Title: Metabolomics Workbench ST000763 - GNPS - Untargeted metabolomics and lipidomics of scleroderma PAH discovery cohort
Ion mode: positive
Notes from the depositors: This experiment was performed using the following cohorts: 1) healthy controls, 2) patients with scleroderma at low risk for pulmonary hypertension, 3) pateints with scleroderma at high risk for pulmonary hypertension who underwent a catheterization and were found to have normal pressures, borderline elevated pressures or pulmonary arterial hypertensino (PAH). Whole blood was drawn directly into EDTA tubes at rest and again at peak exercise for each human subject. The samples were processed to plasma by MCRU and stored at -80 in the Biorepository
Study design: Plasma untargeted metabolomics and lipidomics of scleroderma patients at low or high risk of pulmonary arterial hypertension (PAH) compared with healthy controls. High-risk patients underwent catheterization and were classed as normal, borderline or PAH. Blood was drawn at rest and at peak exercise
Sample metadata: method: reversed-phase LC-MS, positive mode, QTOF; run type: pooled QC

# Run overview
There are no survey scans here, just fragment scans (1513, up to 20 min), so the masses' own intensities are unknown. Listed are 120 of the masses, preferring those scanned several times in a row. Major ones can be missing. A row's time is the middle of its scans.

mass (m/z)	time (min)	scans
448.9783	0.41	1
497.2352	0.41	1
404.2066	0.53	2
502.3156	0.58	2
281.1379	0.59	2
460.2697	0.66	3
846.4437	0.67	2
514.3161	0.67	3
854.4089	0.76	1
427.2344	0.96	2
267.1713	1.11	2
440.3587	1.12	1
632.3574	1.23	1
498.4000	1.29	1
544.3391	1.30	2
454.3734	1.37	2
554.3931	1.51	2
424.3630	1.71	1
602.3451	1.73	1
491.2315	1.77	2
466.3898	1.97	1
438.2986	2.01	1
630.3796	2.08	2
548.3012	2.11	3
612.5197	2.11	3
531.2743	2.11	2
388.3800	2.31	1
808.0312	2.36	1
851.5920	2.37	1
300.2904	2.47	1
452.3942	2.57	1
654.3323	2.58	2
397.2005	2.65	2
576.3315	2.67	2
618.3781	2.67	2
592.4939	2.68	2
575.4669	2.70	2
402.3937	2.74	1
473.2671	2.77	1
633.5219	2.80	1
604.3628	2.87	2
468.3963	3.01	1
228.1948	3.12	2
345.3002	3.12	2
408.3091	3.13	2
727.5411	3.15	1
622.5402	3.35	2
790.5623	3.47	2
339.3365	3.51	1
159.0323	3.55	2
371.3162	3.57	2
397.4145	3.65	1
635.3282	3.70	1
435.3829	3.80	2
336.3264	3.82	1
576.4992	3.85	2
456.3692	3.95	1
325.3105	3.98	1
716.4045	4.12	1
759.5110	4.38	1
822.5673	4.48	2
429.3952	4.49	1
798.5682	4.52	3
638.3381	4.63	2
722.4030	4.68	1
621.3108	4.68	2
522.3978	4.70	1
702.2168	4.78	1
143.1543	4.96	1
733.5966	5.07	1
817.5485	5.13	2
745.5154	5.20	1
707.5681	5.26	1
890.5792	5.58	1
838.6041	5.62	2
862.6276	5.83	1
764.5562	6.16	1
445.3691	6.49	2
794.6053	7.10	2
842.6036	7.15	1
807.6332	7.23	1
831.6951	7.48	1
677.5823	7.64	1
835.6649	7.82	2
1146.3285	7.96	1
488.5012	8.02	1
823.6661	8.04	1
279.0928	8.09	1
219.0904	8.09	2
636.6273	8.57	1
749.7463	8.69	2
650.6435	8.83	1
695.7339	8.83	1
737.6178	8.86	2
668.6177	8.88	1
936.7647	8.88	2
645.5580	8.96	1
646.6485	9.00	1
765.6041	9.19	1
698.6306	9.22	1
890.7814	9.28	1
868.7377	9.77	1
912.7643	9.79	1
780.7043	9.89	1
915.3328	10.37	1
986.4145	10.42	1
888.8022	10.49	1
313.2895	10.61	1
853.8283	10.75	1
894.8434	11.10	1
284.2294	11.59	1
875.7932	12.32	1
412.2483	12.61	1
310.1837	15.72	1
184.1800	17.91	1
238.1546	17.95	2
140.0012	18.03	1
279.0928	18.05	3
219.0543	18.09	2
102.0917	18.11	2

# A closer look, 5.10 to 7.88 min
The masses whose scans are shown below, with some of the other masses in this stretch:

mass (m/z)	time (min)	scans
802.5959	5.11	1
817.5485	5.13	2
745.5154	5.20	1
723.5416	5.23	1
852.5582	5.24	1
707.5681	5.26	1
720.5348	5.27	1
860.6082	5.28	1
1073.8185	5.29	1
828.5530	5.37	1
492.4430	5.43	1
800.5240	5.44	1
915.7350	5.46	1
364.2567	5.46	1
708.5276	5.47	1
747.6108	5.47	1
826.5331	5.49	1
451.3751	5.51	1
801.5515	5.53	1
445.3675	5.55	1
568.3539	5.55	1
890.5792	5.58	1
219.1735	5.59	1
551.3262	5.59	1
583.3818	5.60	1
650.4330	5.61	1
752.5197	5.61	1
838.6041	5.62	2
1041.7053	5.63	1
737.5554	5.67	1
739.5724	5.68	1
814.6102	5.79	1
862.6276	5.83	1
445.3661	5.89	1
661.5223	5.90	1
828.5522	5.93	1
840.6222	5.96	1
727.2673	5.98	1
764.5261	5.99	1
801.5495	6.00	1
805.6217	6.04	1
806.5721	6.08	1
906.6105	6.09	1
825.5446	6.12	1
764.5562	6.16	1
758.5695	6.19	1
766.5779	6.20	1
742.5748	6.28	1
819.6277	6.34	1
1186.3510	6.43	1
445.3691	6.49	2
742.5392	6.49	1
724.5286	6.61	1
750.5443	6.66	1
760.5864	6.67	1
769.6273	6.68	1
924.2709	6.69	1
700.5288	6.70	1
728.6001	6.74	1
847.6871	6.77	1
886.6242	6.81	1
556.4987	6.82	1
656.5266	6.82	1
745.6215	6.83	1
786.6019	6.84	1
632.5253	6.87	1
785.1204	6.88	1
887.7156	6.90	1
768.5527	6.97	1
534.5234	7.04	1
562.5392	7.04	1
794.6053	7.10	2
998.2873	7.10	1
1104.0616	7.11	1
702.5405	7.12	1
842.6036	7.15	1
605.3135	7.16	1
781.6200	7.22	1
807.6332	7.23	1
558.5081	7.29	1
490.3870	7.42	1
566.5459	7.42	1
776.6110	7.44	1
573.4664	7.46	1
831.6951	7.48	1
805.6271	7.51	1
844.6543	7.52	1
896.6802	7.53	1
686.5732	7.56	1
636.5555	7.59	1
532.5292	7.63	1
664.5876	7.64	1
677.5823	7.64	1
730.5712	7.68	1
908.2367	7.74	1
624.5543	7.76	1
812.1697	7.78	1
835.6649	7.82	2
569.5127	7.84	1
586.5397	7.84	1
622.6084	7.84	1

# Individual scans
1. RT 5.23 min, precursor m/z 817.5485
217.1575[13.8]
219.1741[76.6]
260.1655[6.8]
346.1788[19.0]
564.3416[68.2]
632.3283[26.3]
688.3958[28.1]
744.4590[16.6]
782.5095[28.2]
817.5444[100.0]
C48H73N4O7+; most likely C48H69N3O7 as [M+NH4]+. No structure assigned. Likely class: Benzene and substituted derivatives.
Chance of each structure for C48H69N3O7 [M+NH4]+: CC(C)(C)c1cc(Cn2c(=O)n(Cc3cc(C(C)(C)C)c(O)c(C(C)(C)C)c3)c(=O)n(C(O)c3cc(C(C)(C)C)c(O)c(C(C)(C)C)c3)c2=O)cc(C(C)(C)C)c1O (in silico): 12%; CC(C)(C)c1cc(Cn2c(=O)n(Cc3cc(C(C)(C)C)c(O)c(C(C)(C)C)c3)c(=O)n(Cc3cc(C(C)(C)C)c(O)c(C(C)(C)CO)c3)c2=O)cc(C(C)(C)C)c1O (in silico): 4%; other: 84%
Fragment ions: 217.1575 C13H19N3+•; 219.1741 C15H23O+; 260.1655 C16H22NO2+; 564.3416 C33H46N3O5+; 688.3958 C40H54N3O7+; 744.4590 C44H62N3O7+; 782.5095 C48H68N3O6+; 817.5444 C48H73N4O7+ precursor

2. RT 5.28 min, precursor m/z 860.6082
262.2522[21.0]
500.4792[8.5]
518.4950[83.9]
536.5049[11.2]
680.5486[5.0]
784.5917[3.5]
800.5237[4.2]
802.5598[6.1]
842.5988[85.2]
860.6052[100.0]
A weak lead: Hex2Cer 34:2;O2, C46H85NO13, [M+H]+.
Fragment ions: 262.2522 C18H32N+; 518.4950 C34H64NO2+; 536.5049 C34H66NO3+; 680.5486 C40H74NO7+; 842.5988 C46H84NO12+; 860.6052 C46H86NO13+ precursor

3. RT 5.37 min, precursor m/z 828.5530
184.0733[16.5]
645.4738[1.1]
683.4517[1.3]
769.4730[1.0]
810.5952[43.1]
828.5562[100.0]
Tentative composition C48H79NO8P+.

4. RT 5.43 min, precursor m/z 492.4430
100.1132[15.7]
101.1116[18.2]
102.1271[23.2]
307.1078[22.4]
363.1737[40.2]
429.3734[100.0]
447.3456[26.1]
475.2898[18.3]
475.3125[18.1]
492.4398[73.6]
Tentative composition C31H58NO3+. A better scan would help confirm this.

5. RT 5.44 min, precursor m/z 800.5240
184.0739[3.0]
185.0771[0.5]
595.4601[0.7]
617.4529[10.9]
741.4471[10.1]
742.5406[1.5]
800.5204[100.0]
A weak lead: PC 36:6, C44H76NO8P, [M+Na]+.
Fragment ions: 741.4471 C41H67NaO8P+; 800.5204 C44H76NNaO8P+ precursor

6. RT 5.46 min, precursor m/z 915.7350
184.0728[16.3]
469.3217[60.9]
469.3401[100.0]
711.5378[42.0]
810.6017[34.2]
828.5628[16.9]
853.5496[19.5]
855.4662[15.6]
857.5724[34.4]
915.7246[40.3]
Tentative composition C58H100NaO6+. A better scan would help confirm this.

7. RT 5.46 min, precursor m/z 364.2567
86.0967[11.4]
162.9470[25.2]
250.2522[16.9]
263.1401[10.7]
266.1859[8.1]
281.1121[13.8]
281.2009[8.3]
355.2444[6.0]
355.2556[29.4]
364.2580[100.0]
Low-mass fragments fit 86.0967 C5H12N+.

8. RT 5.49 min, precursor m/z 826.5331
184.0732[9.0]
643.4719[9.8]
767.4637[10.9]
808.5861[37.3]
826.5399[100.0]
The ion is C46H78NNaO8P+.

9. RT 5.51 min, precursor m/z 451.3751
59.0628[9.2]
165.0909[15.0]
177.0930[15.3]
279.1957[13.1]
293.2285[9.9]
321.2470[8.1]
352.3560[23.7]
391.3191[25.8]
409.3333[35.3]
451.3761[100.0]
Tentative composition C28H51O4+. A better scan would help confirm this.

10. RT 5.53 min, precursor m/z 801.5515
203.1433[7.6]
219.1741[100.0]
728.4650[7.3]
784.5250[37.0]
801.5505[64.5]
[M+NH4]+ of C48H69N3O6; best candidate, uncertain: Irganox 3114, CC(C)(C)c1cc(Cn2c(=O)n(Cc3cc(C(C)(C)C)c(O)c(C(C)(C)C)c3)c(=O)n(Cc3cc(C(C)(C)C)c(O)c(C(C)(C)C)c3)c2=O)cc(C(C)(C)C)c1O. Likely class: Benzene and substituted derivatives.
Chance of each structure for C48H69N3O6 [M+NH4]+: Irganox 3114, CC(C)(C)c1cc(Cn2c(=O)n(Cc3cc(C(C)(C)C)c(O)c(C(C)(C)C)c3)c(=O)n(Cc3cc(C(C)(C)C)c(O)c(C(C)(C)C)c3)c2=O)cc(C(C)(C)C)c1O: 66%; other: 34%
Fragment ions: 203.1433 C14H19O+; 219.1741 C15H23O+; 728.4650 C44H62N3O6+; 784.5250 C48H70N3O6+; 801.5505 C48H73N4O6+ precursor

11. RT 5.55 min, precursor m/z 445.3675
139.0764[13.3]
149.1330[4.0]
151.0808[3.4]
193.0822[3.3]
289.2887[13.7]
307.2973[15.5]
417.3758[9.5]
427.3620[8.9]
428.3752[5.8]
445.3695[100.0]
Tentative composition C29H49O3+. A better scan would help confirm this.

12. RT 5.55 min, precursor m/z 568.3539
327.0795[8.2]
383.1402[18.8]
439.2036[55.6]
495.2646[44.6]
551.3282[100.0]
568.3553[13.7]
C34H51NO4P+; most likely C34H47O4P as [M+NH4]+. No structure assigned.
Chance of each structure for C34H47O4P [M+NH4]+: bis(2,4-ditert-butylphenyl) phenyl phosphate, CC(C)(C)c1ccc(OP(=O)(Oc2ccccc2)Oc2ccc(C(C)(C)C)cc2C(C)(C)C)c(C(C)(C)C)c1: 22%; CC(C)(C)c1ccc(OP(=O)(Oc2ccc(C(C)(C)C)cc2)Oc2ccc(C(C)(C)C)cc2C(C)(C)C)cc1 (in silico): 12%; other: 66%
Fragment ions: 327.0795 C18H16O4P+; 383.1402 C22H24O4P+; 439.2036 C26H32O4P+; 495.2646 C30H40O4P+; 551.3282 C34H48O4P+; 568.3553 C34H51NO4P+ precursor

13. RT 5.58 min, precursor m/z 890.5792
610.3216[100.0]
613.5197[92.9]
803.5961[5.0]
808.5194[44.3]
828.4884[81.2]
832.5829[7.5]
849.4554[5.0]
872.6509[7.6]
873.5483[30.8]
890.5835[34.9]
The ion is C46H85NO13P+.

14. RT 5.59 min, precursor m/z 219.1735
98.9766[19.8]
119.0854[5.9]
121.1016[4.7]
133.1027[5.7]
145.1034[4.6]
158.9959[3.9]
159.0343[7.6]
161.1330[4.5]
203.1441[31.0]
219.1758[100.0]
Low-mass fragments fit 161.1330 C12H17+, 121.1016 C9H13+, 119.0854 C9H11+.

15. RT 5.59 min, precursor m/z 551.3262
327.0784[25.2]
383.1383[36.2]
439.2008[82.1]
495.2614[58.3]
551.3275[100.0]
Appears at about the same time as scan 12, and together they fit one molecule, C34H47O4P, as [M+NH4]+ there and [M+H]+ here. That would make the ion C34H48O4P+.

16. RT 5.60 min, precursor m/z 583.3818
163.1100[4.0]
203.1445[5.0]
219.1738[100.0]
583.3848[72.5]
Tentative composition C33H51N4O5+.
Chance of each structure for C33H47N3O5 [M+NH4]+: CC(C)(C)c1cc(Cn2c(=O)[nH]c(=O)n(Cc3cc(C(C)(C)C)c(O)c(C(C)(C)C)c3)c2=O)cc(C(C)(C)C)c1O: 46%; other: 54%
Fragment ions: 219.1738 C15H23O+; 583.3848 C33H51N4O5+ precursor

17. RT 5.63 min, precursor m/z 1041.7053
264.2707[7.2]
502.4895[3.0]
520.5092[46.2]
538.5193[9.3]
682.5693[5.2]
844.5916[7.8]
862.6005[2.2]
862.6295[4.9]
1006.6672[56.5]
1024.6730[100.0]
The ion is C52H101N2O18+. Another ion of the same compound would help confirm this.

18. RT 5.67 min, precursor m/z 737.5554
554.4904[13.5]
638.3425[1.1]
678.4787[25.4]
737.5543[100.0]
Tentative composition C40H79N2NaO6P+. A better scan would help confirm this.

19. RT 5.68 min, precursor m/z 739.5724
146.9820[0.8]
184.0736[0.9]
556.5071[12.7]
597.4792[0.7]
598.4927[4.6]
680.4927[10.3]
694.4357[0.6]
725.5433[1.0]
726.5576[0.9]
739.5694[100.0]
C40H81N2NaO6P+; most likely C40H81N2O6P as [M+Na]+. No structure assigned. Likely class: Sphingolipids.
Fragment ions: 146.9820 C2H5NaO4P+; 598.4927 C33H70NNaO4P+; 739.5694 C40H81N2NaO6P+ precursor

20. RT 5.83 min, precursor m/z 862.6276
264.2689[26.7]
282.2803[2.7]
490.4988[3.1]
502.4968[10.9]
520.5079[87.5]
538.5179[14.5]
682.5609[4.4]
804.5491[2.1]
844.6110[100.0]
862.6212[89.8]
A weak lead: Hex2Cer 34:1;O2, C46H87NO13, [M+H]+.
Fragment ions: 264.2689 C18H34N+; 502.4968 C34H64NO+; 520.5079 C34H66NO2+; 538.5179 C34H68NO3+; 682.5609 C40H76NO7+; 844.6110 C46H86NO12+; 862.6212 C46H88NO13+ precursor

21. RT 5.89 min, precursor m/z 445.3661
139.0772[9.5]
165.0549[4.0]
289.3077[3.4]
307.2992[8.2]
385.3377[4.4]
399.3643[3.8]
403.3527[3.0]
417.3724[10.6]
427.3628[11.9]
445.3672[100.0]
The ion is C29H49O3+. A better scan would help confirm this.

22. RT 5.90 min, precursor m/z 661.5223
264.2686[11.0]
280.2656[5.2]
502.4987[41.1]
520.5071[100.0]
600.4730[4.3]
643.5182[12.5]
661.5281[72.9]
Likely the lipid PE-Cer 34:1;O2 (C36H73N2O6P, [M+H]+).
Fragment ions: 264.2686 C18H34N+; 502.4987 C34H64NO+; 520.5071 C34H66NO2+; 600.4730 C34H67NO5P+; 643.5182 C36H72N2O5P+; 661.5281 C36H74N2O6P+ precursor

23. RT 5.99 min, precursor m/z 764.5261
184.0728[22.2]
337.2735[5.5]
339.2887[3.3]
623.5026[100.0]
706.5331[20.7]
The ion is C43H75NO8P+.

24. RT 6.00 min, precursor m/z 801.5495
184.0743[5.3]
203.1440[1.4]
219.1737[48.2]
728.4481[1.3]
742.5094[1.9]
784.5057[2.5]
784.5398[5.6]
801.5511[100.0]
[M+NH4]+ of C48H69N3O6; best candidate, uncertain: Irganox 3114, CC(C)(C)c1cc(Cn2c(=O)n(Cc3cc(C(C)(C)C)c(O)c(C(C)(C)C)c3)c(=O)n(Cc3cc(C(C)(C)C)c(O)c(C(C)(C)C)c3)c2=O)cc(C(C)(C)C)c1O. Likely class: Benzene and substituted derivatives. A better scan would help confirm this.
Chance of each structure for C48H69N3O6 [M+NH4]+: Irganox 3114, CC(C)(C)c1cc(Cn2c(=O)n(Cc3cc(C(C)(C)C)c(O)c(C(C)(C)C)c3)c(=O)n(Cc3cc(C(C)(C)C)c(O)c(C(C)(C)C)c3)c2=O)cc(C(C)(C)C)c1O: 60%; other: 40%
Fragment ions: 219.1737 C15H23O+; 801.5511 C48H73N4O6+ precursor

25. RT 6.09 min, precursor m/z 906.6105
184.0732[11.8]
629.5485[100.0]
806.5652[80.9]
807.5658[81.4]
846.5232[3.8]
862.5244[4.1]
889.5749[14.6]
The ion is C47H89NO13P+.

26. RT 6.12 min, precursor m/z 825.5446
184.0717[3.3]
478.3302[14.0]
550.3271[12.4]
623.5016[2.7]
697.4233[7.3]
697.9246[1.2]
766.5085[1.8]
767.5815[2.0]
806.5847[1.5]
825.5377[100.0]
Tentative composition C47H79NaO8P+. Another ion of the same compound would help confirm this.

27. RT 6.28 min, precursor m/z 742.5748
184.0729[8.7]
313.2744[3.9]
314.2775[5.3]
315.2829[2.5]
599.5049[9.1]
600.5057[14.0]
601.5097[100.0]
Tentative composition C42H81NO7P+. A better scan would help confirm this.
Fragment ions: 184.0729 C5H15NO4P+; 599.5049 C39H67O4+

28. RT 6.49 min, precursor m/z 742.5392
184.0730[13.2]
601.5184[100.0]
Tentative composition C41H77NO8P+. Likely class: Glycerophospholipids.
Fragment ions: 184.0730 C5H15NO4P+; 601.5184 C39H69O4+

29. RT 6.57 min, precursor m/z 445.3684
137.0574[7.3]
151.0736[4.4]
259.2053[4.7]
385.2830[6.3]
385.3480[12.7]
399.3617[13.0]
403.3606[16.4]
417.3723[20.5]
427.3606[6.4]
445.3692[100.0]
The ion is C29H49O3+. A better scan would help confirm this.

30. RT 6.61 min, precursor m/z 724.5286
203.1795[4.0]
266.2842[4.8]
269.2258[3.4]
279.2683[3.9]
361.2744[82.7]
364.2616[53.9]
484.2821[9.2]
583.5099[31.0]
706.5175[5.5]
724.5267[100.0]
A weak lead: PE O-36:5, C41H74NO7P, [M+H]+.
Fragment ions: 203.1795 C15H23+; 266.2842 C18H36N+; 269.2258 C20H29+; 279.2683 C19H35O+; 361.2744 C23H37O3+; 364.2616 C18H39NO4P+; 484.2821 C25H43NO6P+; 583.5099 C39H67O3+; 706.5175 C41H73NO6P+; 724.5267 C41H75NO7P+ precursor

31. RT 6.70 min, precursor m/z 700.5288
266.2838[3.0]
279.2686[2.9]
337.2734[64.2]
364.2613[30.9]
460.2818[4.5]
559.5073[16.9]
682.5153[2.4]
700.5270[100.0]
A weak lead: PE O-34:3, C39H74NO7P, [M+H]+.
Fragment ions: 266.2838 C18H36N+; 279.2686 C19H35O+; 337.2734 C21H37O3+; 364.2613 C18H39NO4P+; 460.2818 C23H43NO6P+; 559.5073 C37H67O3+; 700.5270 C39H75NO7P+ precursor

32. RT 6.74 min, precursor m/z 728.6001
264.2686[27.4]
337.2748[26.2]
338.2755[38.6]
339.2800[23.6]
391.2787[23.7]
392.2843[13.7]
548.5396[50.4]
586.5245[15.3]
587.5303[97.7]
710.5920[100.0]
C42H82NO8+; most likely C42H81NO8 as [M+H]+. No structure assigned. Likely class: Sphingolipids.
Fragment ions: 264.2686 C18H34N+; 337.2748 C21H37O3+; 548.5396 C36H70NO2+; 710.5920 C42H80NO7+

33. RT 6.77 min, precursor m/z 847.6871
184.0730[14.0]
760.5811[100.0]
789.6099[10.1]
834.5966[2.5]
Tentative composition C47H96N2O8P+. A better scan would help confirm this.

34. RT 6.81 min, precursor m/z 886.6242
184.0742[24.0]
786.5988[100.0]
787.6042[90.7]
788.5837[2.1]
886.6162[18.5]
A weak lead: PC 42:5, C50H90NO8P, [M+Na]+. A better scan would help confirm this.

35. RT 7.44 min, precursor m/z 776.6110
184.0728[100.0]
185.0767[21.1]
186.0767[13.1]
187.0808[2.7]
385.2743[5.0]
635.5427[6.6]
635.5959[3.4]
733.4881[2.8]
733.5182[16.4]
Fragments are those of a phosphatidylcholine. Mass fits PC 35:0, C43H86NO8P, as [M+H]+.
Fragment ions: 184.0728 C5H15NO4P+; 385.2743 C25H37O3+

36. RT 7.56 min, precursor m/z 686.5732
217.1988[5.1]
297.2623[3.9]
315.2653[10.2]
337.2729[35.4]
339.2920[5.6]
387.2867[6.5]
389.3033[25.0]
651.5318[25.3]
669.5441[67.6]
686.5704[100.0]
Fragments are those of a diacylglycerol. Mass fits DG 18:2_22:4, C43H72O5, as [M+NH4]+.
Fragment ions: 337.2729 C21H37O3+; 389.3033 C25H41O3+; 651.5318 C43H71O4+; 669.5441 C43H73O5+; 686.5704 C43H76NO5+ precursor

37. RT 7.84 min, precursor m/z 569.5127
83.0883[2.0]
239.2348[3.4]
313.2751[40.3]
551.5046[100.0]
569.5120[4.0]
Tentative composition C35H69O5+.
Fragment ions: 313.2751 C19H37O3+; 551.5046 C35H67O4+; 569.5120 C35H69O5+ precursor

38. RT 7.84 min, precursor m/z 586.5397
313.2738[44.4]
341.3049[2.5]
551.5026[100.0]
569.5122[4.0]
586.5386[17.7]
The fragments point to diacylglycerol: DG 16:0_16:0, C35H68O5, [M+NH4]+.
Fragment ions: 313.2738 C19H37O3+; 551.5026 C35H67O4+; 569.5122 C35H69O5+; 586.5386 C35H72NO5+ precursor

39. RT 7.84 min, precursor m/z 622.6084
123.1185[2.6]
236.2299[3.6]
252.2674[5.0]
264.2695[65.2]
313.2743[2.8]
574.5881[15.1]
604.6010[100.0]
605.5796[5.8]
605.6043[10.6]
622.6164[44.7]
C40H80NO3+; most likely C40H79NO3 as [M+H]+. No structure assigned. Likely class: Sphingolipids.
Fragment ions: 264.2695 C18H34N+; 604.6010 C40H78NO2+; 622.6164 C40H80NO3+ precursor

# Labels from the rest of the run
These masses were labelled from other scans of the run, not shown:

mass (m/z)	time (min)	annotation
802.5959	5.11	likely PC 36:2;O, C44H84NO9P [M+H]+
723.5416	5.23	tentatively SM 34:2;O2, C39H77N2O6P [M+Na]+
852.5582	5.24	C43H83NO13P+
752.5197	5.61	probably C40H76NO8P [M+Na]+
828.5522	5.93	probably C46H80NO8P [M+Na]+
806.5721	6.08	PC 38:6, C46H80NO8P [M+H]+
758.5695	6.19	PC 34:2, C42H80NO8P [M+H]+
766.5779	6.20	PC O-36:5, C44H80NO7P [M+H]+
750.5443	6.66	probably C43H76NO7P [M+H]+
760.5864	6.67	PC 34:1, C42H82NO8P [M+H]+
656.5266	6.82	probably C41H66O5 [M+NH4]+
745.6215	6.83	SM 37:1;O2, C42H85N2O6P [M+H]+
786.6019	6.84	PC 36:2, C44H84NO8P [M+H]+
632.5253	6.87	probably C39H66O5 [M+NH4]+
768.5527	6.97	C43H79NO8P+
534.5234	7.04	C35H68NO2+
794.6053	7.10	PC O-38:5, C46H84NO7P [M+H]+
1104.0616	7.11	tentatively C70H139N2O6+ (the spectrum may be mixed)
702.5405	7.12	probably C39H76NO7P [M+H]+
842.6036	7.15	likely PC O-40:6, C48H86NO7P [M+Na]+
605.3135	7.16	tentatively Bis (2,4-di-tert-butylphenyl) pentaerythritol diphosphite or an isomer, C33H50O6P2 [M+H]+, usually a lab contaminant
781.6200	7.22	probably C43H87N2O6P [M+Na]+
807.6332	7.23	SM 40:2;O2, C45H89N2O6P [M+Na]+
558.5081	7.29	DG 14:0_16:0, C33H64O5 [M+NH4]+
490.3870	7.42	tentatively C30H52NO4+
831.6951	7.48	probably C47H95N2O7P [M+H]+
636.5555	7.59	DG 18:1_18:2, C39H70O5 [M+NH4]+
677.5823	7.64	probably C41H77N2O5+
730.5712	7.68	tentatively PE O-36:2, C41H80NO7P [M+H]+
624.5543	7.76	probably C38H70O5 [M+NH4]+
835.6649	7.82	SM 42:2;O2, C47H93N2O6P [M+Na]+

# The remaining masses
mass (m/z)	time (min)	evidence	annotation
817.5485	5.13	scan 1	probably C48H69N3O7 [M+NH4]+
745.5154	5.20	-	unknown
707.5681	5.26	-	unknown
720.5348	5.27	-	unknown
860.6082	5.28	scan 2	tentatively Hex2Cer 34:2;O2, C46H85NO13 [M+H]+
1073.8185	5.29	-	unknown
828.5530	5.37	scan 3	tentatively C48H79NO8P+
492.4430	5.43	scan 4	tentatively C31H58NO3+
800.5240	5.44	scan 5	tentatively PC 36:6, C44H76NO8P [M+Na]+
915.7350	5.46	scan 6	tentatively C58H100NaO6+
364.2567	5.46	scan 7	unknown
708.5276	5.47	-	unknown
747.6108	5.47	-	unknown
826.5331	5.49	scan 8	probably C46H78NNaO8P+
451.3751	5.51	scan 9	tentatively C28H51O4+
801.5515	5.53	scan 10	tentatively Irganox 3114, C48H69N3O6 [M+NH4]+, usually a lab contaminant
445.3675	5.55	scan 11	tentatively C29H49O3+
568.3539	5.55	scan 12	probably C34H47O4P [M+NH4]+
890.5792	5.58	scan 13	probably C46H85NO13P+
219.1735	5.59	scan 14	unknown
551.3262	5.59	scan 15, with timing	probably [M+H]+ of the molecule that gives 568.3539 (C34H47O4P)
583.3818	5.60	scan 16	tentatively C33H51N4O5+
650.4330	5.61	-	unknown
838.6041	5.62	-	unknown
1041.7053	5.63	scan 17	probably C52H101N2O18+
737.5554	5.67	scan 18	tentatively C40H79N2NaO6P+
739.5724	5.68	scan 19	probably C40H81N2O6P [M+Na]+
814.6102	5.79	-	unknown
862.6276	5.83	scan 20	tentatively Hex2Cer 34:1;O2, C46H87NO13 [M+H]+
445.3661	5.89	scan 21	probably C29H49O3+
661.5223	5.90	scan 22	likely PE-Cer 34:1;O2, C36H73N2O6P [M+H]+
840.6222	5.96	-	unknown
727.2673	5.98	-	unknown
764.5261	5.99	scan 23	probably C43H75NO8P+
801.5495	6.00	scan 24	tentatively Irganox 3114, C48H69N3O6 [M+NH4]+, usually a lab contaminant
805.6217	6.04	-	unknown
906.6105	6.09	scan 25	probably C47H89NO13P+
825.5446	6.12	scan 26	tentatively C47H79NaO8P+
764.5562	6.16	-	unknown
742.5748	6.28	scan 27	tentatively C42H81NO7P+
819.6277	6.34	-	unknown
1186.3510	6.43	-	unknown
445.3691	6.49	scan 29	probably C29H49O3+
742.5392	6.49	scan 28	tentatively C41H77NO8P+
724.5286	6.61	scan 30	tentatively PE O-36:5, C41H74NO7P [M+H]+
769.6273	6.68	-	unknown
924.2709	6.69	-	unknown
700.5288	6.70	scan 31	tentatively PE O-34:3, C39H74NO7P [M+H]+
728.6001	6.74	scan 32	probably C42H81NO8 [M+H]+
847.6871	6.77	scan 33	tentatively C47H96N2O8P+
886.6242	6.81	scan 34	tentatively PC 42:5, C50H90NO8P [M+Na]+
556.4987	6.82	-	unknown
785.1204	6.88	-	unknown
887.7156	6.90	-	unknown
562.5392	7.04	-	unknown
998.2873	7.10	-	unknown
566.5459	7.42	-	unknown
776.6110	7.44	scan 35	PC 35:0, C43H86NO8P [M+H]+
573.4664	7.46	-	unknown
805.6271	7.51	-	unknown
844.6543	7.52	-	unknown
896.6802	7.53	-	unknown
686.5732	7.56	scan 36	DG 18:2_22:4, C43H72O5 [M+NH4]+
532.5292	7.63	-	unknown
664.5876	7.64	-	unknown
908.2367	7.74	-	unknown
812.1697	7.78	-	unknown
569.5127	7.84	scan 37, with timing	probably [M+H]+ of the molecule that gives 586.5397 (DG 16:0_16:0)
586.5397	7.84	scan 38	DG 16:0_16:0, C35H68O5 [M+NH4]+
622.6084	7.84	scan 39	probably C40H79NO3 [M+H]+

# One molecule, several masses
- At 5.55 min, 2 masses probably come from one molecule, C34H47O4P: 568.3539 [M+NH4]+ and 551.3262 [M+H]+.
- At 7.84 min, 2 masses probably come from one molecule, DG 16:0_16:0 (C35H68O5): 586.5397 [M+NH4]+ and 569.5127 [M+H]+.